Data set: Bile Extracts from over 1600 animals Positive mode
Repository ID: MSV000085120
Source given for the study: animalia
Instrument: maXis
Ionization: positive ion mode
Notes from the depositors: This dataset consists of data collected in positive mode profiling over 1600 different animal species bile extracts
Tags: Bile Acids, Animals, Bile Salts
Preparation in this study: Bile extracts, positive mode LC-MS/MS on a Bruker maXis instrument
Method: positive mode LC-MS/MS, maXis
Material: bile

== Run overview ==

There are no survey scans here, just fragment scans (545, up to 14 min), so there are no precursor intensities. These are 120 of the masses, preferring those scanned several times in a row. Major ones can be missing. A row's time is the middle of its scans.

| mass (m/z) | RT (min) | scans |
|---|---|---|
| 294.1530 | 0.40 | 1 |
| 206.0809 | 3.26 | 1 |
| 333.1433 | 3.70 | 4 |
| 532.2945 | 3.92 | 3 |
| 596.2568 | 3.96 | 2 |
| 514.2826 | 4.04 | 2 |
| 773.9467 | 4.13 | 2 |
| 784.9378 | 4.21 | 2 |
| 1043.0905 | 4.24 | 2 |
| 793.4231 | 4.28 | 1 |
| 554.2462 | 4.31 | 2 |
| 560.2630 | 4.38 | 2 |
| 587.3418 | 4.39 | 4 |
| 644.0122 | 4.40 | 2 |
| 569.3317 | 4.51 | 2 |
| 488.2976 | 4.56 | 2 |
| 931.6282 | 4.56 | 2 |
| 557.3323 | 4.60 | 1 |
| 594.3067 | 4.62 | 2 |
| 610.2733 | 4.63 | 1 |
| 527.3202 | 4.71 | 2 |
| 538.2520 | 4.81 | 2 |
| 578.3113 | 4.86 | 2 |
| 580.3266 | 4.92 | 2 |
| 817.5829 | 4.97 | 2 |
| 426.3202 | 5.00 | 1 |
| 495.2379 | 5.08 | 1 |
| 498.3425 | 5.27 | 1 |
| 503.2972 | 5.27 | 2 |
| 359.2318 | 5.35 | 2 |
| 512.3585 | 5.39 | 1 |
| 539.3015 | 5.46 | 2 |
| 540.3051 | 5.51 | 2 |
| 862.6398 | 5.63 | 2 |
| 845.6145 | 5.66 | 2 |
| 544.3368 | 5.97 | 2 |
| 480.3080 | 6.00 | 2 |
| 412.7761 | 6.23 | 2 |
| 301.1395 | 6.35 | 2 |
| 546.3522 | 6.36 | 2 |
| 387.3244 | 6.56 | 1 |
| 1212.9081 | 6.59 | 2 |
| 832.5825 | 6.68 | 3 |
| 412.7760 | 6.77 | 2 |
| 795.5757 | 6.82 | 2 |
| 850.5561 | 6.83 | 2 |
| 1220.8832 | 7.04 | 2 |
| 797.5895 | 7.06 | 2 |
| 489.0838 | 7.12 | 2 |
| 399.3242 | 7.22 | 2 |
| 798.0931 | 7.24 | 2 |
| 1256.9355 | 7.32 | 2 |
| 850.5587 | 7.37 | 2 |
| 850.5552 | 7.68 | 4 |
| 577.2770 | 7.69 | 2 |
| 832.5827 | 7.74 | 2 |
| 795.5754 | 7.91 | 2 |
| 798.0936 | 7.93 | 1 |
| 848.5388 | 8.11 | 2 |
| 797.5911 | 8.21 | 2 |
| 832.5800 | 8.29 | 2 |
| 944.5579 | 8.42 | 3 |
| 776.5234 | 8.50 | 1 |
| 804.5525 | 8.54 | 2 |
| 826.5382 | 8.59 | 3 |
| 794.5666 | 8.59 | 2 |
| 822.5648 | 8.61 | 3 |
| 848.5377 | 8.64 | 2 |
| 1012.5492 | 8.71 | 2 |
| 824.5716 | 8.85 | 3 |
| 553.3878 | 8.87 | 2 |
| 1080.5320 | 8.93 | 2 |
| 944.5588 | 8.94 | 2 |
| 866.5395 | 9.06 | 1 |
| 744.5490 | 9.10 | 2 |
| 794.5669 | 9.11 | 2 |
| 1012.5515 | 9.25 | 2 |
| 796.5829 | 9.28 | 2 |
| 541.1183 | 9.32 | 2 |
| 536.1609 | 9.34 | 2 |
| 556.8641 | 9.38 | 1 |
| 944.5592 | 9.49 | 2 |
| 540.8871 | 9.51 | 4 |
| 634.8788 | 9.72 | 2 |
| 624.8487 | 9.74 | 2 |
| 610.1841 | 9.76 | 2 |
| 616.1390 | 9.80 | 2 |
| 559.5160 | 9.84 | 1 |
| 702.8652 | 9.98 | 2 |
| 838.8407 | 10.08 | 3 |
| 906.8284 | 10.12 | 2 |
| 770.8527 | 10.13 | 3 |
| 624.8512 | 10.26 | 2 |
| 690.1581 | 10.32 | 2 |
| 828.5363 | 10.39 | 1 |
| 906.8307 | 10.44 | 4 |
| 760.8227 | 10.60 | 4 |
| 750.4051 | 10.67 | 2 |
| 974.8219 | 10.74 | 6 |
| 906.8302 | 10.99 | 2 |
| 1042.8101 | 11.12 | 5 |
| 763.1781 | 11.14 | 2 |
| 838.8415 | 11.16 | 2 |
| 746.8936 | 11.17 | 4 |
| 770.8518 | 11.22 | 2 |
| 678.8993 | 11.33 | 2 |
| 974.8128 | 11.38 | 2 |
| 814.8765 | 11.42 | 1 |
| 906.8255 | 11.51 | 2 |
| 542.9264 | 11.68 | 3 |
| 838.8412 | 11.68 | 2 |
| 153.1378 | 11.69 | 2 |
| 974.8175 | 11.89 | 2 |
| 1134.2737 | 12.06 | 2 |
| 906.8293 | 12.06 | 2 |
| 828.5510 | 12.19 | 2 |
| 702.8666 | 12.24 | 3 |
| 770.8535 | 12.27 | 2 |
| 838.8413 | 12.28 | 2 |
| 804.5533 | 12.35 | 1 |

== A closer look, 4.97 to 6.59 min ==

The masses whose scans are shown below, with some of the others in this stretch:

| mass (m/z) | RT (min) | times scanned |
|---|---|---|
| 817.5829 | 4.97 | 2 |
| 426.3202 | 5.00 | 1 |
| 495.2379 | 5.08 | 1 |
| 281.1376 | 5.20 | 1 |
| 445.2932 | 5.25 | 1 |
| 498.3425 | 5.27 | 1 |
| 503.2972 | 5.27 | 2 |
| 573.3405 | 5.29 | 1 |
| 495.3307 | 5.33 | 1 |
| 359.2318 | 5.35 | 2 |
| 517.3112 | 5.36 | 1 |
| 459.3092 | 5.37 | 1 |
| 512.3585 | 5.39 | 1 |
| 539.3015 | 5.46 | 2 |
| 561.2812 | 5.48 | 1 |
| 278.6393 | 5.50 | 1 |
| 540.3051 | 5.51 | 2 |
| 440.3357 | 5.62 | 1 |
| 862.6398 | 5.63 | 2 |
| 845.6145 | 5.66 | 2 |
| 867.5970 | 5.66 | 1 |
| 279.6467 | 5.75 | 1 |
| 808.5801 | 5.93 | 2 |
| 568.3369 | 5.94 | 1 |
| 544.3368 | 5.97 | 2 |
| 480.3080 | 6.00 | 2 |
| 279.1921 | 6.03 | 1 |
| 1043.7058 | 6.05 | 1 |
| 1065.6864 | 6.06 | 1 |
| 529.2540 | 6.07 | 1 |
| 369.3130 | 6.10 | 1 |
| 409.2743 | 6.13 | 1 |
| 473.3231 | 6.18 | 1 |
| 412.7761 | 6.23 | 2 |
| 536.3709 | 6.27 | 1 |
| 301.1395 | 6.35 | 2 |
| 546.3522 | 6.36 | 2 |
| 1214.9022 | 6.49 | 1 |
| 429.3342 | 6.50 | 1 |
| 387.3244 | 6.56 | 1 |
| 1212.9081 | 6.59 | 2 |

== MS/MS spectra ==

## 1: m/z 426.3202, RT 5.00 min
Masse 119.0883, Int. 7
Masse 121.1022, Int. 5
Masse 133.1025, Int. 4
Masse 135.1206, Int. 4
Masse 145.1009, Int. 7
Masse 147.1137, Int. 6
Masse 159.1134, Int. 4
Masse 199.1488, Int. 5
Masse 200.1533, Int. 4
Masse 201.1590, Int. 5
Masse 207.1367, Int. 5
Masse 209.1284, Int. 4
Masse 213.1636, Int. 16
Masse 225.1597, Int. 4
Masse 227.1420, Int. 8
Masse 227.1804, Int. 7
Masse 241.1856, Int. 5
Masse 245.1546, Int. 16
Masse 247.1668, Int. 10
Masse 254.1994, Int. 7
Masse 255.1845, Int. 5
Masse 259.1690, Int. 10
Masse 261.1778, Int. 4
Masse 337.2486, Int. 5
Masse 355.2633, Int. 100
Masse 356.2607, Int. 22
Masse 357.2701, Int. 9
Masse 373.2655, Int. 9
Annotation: Composition C24H44NO5+; not identified further. Confidence 1.00. Class: Steroids and steroid derivatives.
Peaks:
- m/z 356.2607 C23H34NO2+
- m/z 355.2633 C24H35O2+
- m/z 337.2486 C24H33O+
- m/z 227.1804 C17H23+
- m/z 227.1420 C16H19O+
- m/z 213.1636 C16H21+
- m/z 207.1367 C13H19O2+
- m/z 199.1488 C15H19+
- m/z 145.1009 C11H13+
- m/z 133.1025 C10H13+
- m/z 121.1022 C9H13+

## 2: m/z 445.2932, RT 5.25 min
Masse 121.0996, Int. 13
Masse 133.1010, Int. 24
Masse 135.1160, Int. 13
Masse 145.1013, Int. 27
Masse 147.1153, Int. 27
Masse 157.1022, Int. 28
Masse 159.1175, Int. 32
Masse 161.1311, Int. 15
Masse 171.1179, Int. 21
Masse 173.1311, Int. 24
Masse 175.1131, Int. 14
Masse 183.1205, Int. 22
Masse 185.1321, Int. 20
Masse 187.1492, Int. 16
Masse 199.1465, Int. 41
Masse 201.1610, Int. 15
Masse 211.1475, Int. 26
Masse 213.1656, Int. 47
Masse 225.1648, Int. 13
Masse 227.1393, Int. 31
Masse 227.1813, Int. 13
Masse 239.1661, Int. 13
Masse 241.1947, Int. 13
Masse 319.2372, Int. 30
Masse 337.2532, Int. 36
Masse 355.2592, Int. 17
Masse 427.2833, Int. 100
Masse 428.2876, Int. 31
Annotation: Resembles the [M+H-2H2O]+ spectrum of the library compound (COC(=O)CCC(C)C1CCC2(O)C3C(O)CC4CC(O)CCC4(C)C3CCC12C, m/z 387.2894); the precursor differs by +C2H2O2. That gives C27H41O5+. The formula is firmer than the structure.
Peaks:
- m/z 427.2833 C27H39O4+ (loss of H2O)
- m/z 337.2532 C24H33O+
- m/z 241.1947 C18H25+
- m/z 227.1813 C17H23+
- m/z 213.1656 C16H21+
- m/z 211.1475 C16H19+
- m/z 199.1465 C15H19+
- m/z 187.1492 C14H19+
- m/z 185.1321 C14H17+
- m/z 175.1131 C12H15O+
- m/z 173.1311 C13H17+
- m/z 171.1179 C13H15+
- m/z 161.1311 C12H17+
- m/z 159.1175 C12H15+
- m/z 157.1022 C12H13+
- m/z 147.1153 C11H15+
- m/z 145.1013 C11H13+
- m/z 135.1160 C10H15+
- m/z 133.1010 C10H13+
- m/z 121.0996 C9H13+

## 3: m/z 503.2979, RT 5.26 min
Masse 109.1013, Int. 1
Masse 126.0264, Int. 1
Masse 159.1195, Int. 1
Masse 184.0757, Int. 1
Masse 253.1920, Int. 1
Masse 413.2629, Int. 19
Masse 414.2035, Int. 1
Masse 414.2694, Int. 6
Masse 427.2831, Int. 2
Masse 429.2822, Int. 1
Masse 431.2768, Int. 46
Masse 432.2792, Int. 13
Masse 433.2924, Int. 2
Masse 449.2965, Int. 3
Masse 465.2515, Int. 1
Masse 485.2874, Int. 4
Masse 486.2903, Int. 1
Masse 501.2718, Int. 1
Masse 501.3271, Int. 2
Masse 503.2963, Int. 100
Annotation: Formula candidates: C24H43N2O9+, score 0.17.

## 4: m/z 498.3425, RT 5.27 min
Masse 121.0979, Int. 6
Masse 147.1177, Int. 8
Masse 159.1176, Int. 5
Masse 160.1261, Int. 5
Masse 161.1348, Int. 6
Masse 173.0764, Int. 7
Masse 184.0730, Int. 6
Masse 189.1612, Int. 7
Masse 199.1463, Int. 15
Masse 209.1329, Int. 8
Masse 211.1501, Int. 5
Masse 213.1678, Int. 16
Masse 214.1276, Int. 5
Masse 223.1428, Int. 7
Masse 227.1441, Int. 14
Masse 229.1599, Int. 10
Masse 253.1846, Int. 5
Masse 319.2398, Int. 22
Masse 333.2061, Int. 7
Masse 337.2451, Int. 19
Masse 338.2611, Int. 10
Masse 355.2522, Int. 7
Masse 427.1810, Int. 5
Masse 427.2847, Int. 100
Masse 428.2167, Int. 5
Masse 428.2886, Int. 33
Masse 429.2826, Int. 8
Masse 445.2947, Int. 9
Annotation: C27H48NO7+; most likely C27H44O7 as [M+NH4]+. No structure assigned. Confidence 0.80. Class: Steroids and steroid derivatives.
Possible structures for C27H44O7 [M+NH4]+ (probability):
- COC(=O)COC(=O)CCC(C)C1CCC2C3C(O)CC4CC(O)CCC4(C)C3CC(O)C12C: 34%
- CC(OC(=O)CCC(C)C1CCC2C3C(O)CC4CC(O)CCC4(C)C3CC(O)C12C)C(=O)O (in silico): 4%
- CCOC(=O)OC(=O)CCC(C)C1CCC2C3C(O)CC4CC(O)CCC4(C)C3CC(O)C12C: 4%
- not listed: 58%
Peaks:
- m/z 445.2947 C27H41O5+ (loss of 2 H2O + NH3)
- m/z 429.2826 C23H41O7+ (loss of C4H7N)
- m/z 427.2847 C27H39O4+
- m/z 319.2398 C24H31+
- m/z 229.1599 C16H21O+
- m/z 227.1441 C16H19O+
- m/z 211.1501 C16H19+
- m/z 209.1329 C16H17+
- m/z 199.1463 C15H19+
- m/z 159.1176 C12H15+
- m/z 147.1177 C11H15+

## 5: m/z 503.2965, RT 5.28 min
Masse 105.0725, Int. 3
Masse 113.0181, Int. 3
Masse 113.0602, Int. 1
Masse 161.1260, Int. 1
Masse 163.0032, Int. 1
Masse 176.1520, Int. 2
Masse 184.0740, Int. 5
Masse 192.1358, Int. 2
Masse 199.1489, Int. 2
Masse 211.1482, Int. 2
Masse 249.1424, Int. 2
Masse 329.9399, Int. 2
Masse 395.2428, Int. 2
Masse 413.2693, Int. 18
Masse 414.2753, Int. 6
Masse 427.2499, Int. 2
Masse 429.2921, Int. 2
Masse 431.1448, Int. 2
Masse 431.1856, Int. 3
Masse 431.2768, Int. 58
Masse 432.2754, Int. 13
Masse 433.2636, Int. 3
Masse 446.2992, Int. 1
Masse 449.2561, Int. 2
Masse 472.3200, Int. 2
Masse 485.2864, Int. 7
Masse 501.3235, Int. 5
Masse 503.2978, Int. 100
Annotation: Appears at about the same time as scan 4, and together they fit one molecule, C27H44O7, as [M+NH4]+ there and [M+Na]+ here. That would make the ion C27H44NaO7+.
Peaks:
- m/z 503.2978 C27H44NaO7+ precursor
- m/z 485.2864 C27H42NaO6+ (loss of H2O)
- m/z 211.1482 C16H19+

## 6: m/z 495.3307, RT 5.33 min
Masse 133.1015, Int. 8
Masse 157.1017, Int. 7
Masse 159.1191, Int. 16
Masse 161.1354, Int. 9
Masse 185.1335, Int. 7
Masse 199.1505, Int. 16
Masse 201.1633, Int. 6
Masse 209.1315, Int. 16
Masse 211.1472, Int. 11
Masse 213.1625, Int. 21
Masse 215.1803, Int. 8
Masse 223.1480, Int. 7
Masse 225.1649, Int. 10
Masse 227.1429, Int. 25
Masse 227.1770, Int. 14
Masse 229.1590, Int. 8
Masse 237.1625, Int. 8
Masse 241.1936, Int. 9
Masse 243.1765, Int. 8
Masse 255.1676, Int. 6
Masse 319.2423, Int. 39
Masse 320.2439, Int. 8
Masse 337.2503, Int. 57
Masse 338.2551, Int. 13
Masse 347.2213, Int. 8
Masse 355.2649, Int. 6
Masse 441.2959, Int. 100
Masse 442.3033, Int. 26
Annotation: [M+H]+ of C28H46O7; best candidate, uncertain: CCOC(=O)COC(=O)CCC(C)C1CCC2C3C(O)CC4CC(O)CCC4(C)C3CC(O)C12C. Confidence 0.55. Class: Steroids and steroid derivatives.
Possible structures for C28H46O7 [M+H]+ (probability):
- CCOC(=O)COC(=O)CCC(C)C1CCC2C3C(O)CC4CC(O)CCC4(C)C3CC(O)C12C: 55%
- CC(CCCOC(=O)CCC(=O)O)C1CCC2C3C(O)CC4CC(O)CCC4(C)C3CC(O)C12C: 4%
- CCOC(=O)OC1CCC2(C)C(C1)CC(O)C1C2CC(O)C2(C)C(C(C)CCC(=O)OC)CCC12: 4%
- not listed: 37%
Peaks:
- m/z 441.2959 C28H41O4+ (loss of 3 H2O)
- m/z 347.2213 C21H31O4+
- m/z 243.1765 C17H23O+
- m/z 241.1936 C18H25+
- m/z 237.1625 C18H21+
- m/z 229.1590 C16H21O+
- m/z 227.1770 C17H23+
- m/z 227.1429 C16H19O+
- m/z 225.1649 C17H21+
- m/z 223.1480 C17H19+
- m/z 215.1803 C16H23+
- m/z 213.1625 C16H21+
- m/z 211.1472 C16H19+
- m/z 209.1315 C16H17+
- m/z 201.1633 C15H21+
- m/z 185.1335 C14H17+
- m/z 157.1017 C12H13+
- m/z 133.1015 C10H13+

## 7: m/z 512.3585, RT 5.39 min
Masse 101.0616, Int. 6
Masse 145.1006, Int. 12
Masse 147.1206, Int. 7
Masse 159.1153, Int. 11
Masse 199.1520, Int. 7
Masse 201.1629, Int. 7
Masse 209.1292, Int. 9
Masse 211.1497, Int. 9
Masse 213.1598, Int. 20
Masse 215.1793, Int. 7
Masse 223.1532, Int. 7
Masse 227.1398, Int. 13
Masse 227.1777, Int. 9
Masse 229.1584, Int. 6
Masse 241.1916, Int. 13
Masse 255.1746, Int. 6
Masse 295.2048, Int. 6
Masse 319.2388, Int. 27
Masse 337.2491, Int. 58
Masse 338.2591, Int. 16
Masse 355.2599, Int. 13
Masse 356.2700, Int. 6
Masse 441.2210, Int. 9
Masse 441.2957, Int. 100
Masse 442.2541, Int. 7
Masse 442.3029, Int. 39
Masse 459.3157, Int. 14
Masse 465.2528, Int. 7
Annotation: Comes out with scan 6, and the two masses fit one molecule, C28H46O7, as [M+H]+ there and [M+NH4]+ here. So this ion is probably C28H50NO7+.
Peaks:
- m/z 441.2957 C28H41O4+
- m/z 255.1746 C18H23O+
- m/z 229.1584 C16H21O+
- m/z 227.1777 C17H23+
- m/z 223.1532 C10H23O5+
- m/z 215.1793 C16H23+
- m/z 211.1497 C16H19+
- m/z 201.1629 C15H21+
- m/z 159.1153 C12H15+
- m/z 145.1006 C11H13+

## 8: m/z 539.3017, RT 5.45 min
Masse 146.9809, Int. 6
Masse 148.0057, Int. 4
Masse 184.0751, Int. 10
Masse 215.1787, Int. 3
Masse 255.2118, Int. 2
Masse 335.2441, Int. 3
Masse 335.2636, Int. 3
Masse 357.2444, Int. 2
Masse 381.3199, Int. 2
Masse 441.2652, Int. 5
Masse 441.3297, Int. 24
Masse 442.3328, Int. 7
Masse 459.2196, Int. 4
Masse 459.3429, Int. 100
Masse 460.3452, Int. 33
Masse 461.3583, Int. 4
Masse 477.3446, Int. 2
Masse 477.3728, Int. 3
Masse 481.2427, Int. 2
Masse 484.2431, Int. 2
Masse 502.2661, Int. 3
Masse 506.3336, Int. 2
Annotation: C27H48NaO7S+; most likely C27H48O7S as [M+Na]+. No structure assigned. Confidence 0.83. Class: Steroids and steroid derivatives.
Peaks:
- m/z 459.3429 C27H48NaO4+ (loss of SO3)
- m/z 441.3297 C27H46NaO3+ (loss of H2O4S)

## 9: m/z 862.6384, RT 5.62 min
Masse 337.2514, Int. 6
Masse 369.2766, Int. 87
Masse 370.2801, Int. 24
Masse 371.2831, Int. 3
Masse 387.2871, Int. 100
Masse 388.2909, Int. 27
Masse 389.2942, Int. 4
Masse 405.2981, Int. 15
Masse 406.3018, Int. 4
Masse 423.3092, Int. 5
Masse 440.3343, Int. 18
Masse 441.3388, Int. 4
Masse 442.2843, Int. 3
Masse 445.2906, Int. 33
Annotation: Composition C50H88NO10+; not identified further. Another ion of the same compound would help confirm this. Confidence 0.92.
Peaks:
- m/z 423.3092 C25H43O5+
- m/z 405.2981 C25H41O4+
- m/z 387.2871 C25H39O3+
- m/z 369.2766 C25H37O2+
- m/z 337.2514 C24H33O+

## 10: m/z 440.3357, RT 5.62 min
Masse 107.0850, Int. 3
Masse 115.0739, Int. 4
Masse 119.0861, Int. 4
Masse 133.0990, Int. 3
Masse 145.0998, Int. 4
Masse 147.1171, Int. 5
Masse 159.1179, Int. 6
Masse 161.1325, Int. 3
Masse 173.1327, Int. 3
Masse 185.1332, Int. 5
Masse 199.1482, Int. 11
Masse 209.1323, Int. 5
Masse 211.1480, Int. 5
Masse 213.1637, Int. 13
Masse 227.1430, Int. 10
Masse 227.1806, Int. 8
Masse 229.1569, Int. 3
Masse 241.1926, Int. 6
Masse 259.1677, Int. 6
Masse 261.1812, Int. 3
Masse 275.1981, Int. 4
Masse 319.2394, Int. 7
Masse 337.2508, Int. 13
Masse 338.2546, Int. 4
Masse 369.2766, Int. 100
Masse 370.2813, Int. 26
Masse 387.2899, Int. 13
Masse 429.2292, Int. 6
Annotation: Level 3: C25H42O5 | [M+NH4]+ | Cholic Acid, Methyl Ester or isomer | COC(=O)CCC(C)C1CCC2C3C(O)CC4CC(O)CCC4(C)C3CC(O)C12C. Compound class: Lipids and lipid-like molecules > Steroids and steroid derivatives.
Peaks:
- m/z 387.2899 C25H39O3+ (loss of 2 H2O + NH3)
- m/z 369.2766 C25H37O2+
- m/z 337.2508 C24H33O+
- m/z 241.1926 C18H25+
- m/z 213.1637 C16H21+
- m/z 209.1323 C16H17+
- m/z 199.1482 C15H19+
- m/z 159.1179 C12H15+
- m/z 115.0739 C6H11O2+

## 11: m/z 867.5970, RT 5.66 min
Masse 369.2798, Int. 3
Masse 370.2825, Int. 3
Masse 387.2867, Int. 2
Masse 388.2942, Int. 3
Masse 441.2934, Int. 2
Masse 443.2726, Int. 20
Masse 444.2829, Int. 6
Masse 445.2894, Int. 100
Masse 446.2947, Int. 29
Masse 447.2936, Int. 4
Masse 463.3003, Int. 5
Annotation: Comes out with scan 10, and the two masses fit one molecule, C25H42O5, as [M+NH4]+ there and [2M+Na]+ here. So this ion is probably C50H84NaO10+.

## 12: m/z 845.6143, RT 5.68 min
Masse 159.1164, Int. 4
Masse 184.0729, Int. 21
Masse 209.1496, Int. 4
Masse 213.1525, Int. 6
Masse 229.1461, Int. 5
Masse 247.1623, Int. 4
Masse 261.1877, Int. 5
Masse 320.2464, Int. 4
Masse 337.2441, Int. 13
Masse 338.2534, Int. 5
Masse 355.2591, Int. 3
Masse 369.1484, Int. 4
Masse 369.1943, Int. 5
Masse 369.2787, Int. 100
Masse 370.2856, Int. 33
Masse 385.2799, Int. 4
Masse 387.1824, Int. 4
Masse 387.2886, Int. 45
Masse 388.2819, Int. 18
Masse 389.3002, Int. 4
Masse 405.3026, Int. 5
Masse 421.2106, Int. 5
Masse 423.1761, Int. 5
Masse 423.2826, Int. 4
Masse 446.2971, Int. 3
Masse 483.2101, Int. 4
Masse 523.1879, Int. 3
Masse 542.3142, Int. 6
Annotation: Appears at about the same time as scan 10, and the two masses fit one molecule, C25H42O5, as [M+NH4]+ there and [2M+H]+ here. So this ion is probably C50H85O10+.
Peaks:
- m/z 421.2106 C19H33O10+
- m/z 405.3026 C25H41O4+
- m/z 387.2886 C25H39O3+
- m/z 387.1824 C22H27O6+
- m/z 369.2787 C25H37O2+
- m/z 369.1943 C19H29O7+
- m/z 369.1484 C25H21O3+

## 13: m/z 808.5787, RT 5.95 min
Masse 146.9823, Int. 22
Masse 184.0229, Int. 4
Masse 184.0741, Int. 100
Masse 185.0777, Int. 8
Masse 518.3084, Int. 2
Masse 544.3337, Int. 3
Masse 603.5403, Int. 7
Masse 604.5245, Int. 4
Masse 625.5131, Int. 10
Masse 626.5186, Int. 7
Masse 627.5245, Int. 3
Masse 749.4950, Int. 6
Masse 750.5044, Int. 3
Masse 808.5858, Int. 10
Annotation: Likely the lipid PC 38:5 (C46H82NO8P, [M+H]+). This scan alone may not settle the call. Confidence 0.80.
Peaks:
- m/z 808.5858 C46H83NO8P+ precursor
- m/z 146.9823 C4H4O4P+

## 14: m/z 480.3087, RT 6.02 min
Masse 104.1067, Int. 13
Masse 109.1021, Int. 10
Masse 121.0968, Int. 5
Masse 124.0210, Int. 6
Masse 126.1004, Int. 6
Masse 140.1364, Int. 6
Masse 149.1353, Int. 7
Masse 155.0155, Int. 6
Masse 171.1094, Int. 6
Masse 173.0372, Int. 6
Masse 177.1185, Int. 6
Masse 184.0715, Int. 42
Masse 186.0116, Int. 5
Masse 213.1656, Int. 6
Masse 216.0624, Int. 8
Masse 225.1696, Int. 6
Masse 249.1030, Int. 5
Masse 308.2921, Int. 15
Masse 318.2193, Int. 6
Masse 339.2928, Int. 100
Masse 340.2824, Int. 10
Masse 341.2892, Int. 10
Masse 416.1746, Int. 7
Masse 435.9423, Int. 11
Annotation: Composition C23H47NO7P+; not identified further.

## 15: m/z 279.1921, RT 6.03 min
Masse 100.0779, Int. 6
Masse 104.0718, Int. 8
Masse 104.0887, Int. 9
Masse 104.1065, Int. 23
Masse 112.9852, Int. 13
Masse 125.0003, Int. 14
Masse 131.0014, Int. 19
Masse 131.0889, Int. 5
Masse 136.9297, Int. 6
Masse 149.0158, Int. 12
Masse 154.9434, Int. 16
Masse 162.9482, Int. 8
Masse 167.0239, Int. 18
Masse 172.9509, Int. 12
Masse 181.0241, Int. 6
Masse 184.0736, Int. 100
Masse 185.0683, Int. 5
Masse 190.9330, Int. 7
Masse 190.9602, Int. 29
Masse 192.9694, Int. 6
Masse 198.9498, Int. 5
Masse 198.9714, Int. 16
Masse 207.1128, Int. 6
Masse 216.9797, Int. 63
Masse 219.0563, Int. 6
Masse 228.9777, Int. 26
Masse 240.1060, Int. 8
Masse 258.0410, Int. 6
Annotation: By mass alone: 104.1065 C5H14NO+, 104.0718 C4H10NO2+.

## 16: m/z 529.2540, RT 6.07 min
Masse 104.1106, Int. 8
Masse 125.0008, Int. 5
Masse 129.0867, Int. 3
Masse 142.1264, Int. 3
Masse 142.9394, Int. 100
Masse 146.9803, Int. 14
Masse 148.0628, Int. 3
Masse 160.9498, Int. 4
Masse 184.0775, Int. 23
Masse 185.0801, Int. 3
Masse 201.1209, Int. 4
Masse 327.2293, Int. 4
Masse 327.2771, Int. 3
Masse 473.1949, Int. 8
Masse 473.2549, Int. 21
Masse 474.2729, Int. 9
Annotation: Tentative composition C24H43NaO9P+. Another ion of the same compound would help confirm this. Some main peaks are unassigned, so the spectrum may be mixed.

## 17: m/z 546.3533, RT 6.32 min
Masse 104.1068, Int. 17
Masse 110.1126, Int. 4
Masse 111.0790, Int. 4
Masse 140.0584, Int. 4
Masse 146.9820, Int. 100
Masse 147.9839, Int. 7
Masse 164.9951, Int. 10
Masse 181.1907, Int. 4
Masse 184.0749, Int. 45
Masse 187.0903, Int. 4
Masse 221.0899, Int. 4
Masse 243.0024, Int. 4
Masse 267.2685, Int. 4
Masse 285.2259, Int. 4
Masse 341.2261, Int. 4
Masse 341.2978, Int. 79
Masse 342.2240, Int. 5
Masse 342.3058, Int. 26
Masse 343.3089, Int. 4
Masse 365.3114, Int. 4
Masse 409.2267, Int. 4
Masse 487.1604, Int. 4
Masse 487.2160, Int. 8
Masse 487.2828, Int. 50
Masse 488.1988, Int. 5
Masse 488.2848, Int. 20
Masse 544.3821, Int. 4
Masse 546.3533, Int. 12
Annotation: Likely the lipid LPC 18:0 (C26H54NO7P, [M+Na]+). Confidence 0.76.
Peaks:
- m/z 546.3533 C26H54NNaO7P+ precursor
- m/z 487.2828 C23H45NaO7P+ (loss of C3H9N)
- m/z 146.9820 C2H5NaO4P+
- m/z 104.1068 C5H14NO+

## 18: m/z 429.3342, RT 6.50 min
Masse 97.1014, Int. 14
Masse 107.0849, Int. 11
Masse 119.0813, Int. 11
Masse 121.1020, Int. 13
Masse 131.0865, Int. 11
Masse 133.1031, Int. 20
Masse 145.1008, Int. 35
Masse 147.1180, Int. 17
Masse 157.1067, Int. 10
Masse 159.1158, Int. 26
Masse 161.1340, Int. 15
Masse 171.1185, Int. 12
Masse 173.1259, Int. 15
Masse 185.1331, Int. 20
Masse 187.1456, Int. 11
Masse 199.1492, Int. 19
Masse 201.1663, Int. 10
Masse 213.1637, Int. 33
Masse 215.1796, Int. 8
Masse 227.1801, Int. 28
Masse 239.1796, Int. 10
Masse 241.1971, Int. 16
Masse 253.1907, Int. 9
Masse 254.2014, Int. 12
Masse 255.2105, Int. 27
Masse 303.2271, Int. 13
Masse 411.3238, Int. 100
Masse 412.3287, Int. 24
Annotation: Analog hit: trihydroxycholestanoic acid | CC(CCCC(C)C1CCC2C3C(O)CC4CC(O)CCC4(C)C3CC(O)C12C)C(=O)O | [M+H-2H2O]+ | delta +14.0157 | +CH2. Ion formula C28H45O3+. Suggests one more CH2 (methylated form or homolog). The formula is firmer than the structure.
Peaks:
- m/z 411.3238 C28H43O2+ (loss of H2O)
- m/z 255.2105 C19H27+
- m/z 241.1971 C18H25+
- m/z 239.1796 C18H23+
- m/z 227.1801 C17H23+
- m/z 215.1796 C16H23+
- m/z 213.1637 C16H21+
- m/z 199.1492 C15H19+
- m/z 185.1331 C14H17+
- m/z 161.1340 C12H17+
- m/z 159.1158 C12H15+
- m/z 147.1180 C11H15+
- m/z 145.1008 C11H13+
- m/z 131.0865 C10H11+
- m/z 121.1020 C9H13+
- m/z 107.0849 C8H11+

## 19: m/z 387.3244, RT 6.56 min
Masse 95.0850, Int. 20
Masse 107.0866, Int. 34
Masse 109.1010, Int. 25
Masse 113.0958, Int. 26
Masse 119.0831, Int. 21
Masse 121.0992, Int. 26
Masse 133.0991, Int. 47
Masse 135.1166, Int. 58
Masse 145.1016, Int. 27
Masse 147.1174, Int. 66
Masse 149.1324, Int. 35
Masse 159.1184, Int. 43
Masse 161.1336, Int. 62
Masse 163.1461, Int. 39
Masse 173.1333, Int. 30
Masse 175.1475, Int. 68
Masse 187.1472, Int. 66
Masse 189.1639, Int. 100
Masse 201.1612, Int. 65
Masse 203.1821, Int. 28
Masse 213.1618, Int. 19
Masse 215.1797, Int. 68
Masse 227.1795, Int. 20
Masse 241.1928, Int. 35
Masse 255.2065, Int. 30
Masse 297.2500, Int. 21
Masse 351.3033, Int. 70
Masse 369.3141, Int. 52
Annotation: Composition C26H43O2+; not identified further. Confidence 1.00. Class: Steroids and steroid derivatives.
Possible structures (probability):
- CC(O)C(O)CCC(C)C1CCC2C3C(O)CC4CC(O)CCC4(C)C3CCC12C as [M+H-2H2O]+ (in silico): 8%
- CCC(=O)CCC(C)C1CCC2C3CC=C4CC(O)CCC4(C)C3CCC12C as [M+H]+: 4%
- CC(CCC(O)CCO)C1CCC2C3C(O)CC4CC(O)CCC4(C)C3CCC12C as [M+H-2H2O]+ (in silico): 4%
- CC(=O)CCCC(C)C1CCC2C3CC=C4CC(O)CCC4(C)C3CCC12C as [M+H]+: 3%
- not listed: 81%
Peaks:
- m/z 369.3141 C26H41O+ (loss of H2O)
- m/z 351.3033 C26H39+ (loss of 2 H2O)
- m/z 241.1928 C18H25+
- m/z 227.1795 C17H23+
- m/z 215.1797 C16H23+
- m/z 213.1618 C16H21+
- m/z 189.1639 C14H21+
- m/z 187.1472 C14H19+
- m/z 175.1475 C13H19+
- m/z 173.1333 C13H17+
- m/z 161.1336 C12H17+
- m/z 149.1324 C11H17+
- m/z 147.1174 C11H15+
- m/z 145.1016 C11H13+
- m/z 135.1166 C10H15+
- m/z 113.0958 C7H13O+
- m/z 109.1010 C8H13+
- m/z 107.0866 C8H11+
- m/z 95.0850 C7H11+

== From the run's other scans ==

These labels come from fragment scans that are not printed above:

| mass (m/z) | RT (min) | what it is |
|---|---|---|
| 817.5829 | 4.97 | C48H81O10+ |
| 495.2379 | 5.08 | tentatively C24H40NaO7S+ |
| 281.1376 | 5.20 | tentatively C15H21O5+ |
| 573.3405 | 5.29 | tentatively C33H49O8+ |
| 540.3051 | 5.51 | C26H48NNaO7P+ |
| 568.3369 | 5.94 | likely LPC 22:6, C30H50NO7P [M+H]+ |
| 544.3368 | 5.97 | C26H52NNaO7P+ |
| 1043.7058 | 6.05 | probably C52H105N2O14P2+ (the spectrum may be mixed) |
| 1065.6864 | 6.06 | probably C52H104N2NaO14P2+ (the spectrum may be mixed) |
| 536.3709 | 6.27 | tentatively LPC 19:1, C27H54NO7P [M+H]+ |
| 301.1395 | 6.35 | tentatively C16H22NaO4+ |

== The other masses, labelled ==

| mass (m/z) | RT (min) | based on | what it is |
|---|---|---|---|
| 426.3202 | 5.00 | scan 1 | C24H44NO5+ |
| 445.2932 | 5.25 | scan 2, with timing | probably [M+H-2H2O]+ of the molecule that gives 498.3425 (C27H44O7) |
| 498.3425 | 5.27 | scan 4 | probably C27H44O7 [M+NH4]+ |
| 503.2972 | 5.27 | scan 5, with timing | probably [M+Na]+ of the molecule that gives 498.3425 (C27H44O7) |
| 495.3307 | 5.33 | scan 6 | tentatively CCOC(=O)COC(=O)CCC(C)C1CCC2C3C(O)CC4CC(O)CCC4(C)C3CC(O)C12C, C28H46O7 [M+H]+ |
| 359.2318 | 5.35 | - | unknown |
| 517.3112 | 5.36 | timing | probably [M+Na]+ of the molecule that gives 495.3307 (C28H46O7) |
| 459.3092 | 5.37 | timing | probably [M+H-2H2O]+ of the molecule that gives 495.3307 (C28H46O7) |
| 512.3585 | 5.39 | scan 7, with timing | probably [M+NH4]+ of the molecule that gives 495.3307 (C28H46O7) |
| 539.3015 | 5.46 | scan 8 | probably C27H48O7S [M+Na]+ |
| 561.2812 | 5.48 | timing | probably [M+2Na-H]+ of the molecule that gives 539.3015 (C27H48O7S) |
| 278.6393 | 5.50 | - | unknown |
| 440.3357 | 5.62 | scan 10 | tentatively Cholic Acid, Methyl Ester or an isomer, C25H42O5 [M+NH4]+ |
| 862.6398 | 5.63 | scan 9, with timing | probably [2M+NH4]+ of the molecule that gives 440.3357 (tentatively Cholic Acid, Methyl Ester or an isomer) |
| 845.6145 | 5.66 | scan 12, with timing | probably [2M+H]+ of the molecule that gives 440.3357 (tentatively Cholic Acid, Methyl Ester or an isomer) |
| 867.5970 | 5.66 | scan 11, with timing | probably [2M+Na]+ of the molecule that gives 440.3357 (tentatively Cholic Acid, Methyl Ester or an isomer) |
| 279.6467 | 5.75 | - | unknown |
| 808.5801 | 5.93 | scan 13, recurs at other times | likely PC 38:5, C46H82NO8P [M+H]+ (perhaps background, or a peak's tail) |
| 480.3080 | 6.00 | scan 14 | probably C23H47NO7P+ |
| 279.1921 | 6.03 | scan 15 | unknown |
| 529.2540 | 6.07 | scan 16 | tentatively C24H43NaO9P+ (the spectrum may be mixed) |
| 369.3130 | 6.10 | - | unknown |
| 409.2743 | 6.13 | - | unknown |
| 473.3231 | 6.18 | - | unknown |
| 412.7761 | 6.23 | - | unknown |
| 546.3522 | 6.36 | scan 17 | likely LPC 18:0, C26H54NO7P [M+Na]+ |
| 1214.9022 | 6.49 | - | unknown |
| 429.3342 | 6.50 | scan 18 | C28H45O3+ |
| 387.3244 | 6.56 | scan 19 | C26H43O2+ |
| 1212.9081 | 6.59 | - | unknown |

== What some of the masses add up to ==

- At 5.27 min, 3 masses probably come from one molecule, C27H44O7: 498.3425 [M+NH4]+, 503.2972 [M+Na]+ and 445.2932 [M+H-2H2O]+.
- At 5.33 min, 4 masses probably come from one molecule, tentatively CCOC(=O)COC(=O)CCC(C)C1CCC2C3C(O)CC4CC(O)CCC4(C)C3CC(O)C12C (C28H46O7): 495.3307 [M+H]+, 517.3112 [M+Na]+, 512.3585 [M+NH4]+ and 459.3092 [M+H-2H2O]+.
- At 5.46 min, 2 masses probably come from one molecule, C27H48O7S: 539.3015 [M+Na]+ and 561.2812 [M+2Na-H]+.
- At 5.62 min, 4 masses probably come from one molecule, tentatively Cholic Acid, Methyl Ester or an isomer (C25H42O5): 440.3357 [M+NH4]+, 845.6145 [2M+H]+, 867.5970 [2M+Na]+ and 862.6398 [2M+NH4]+.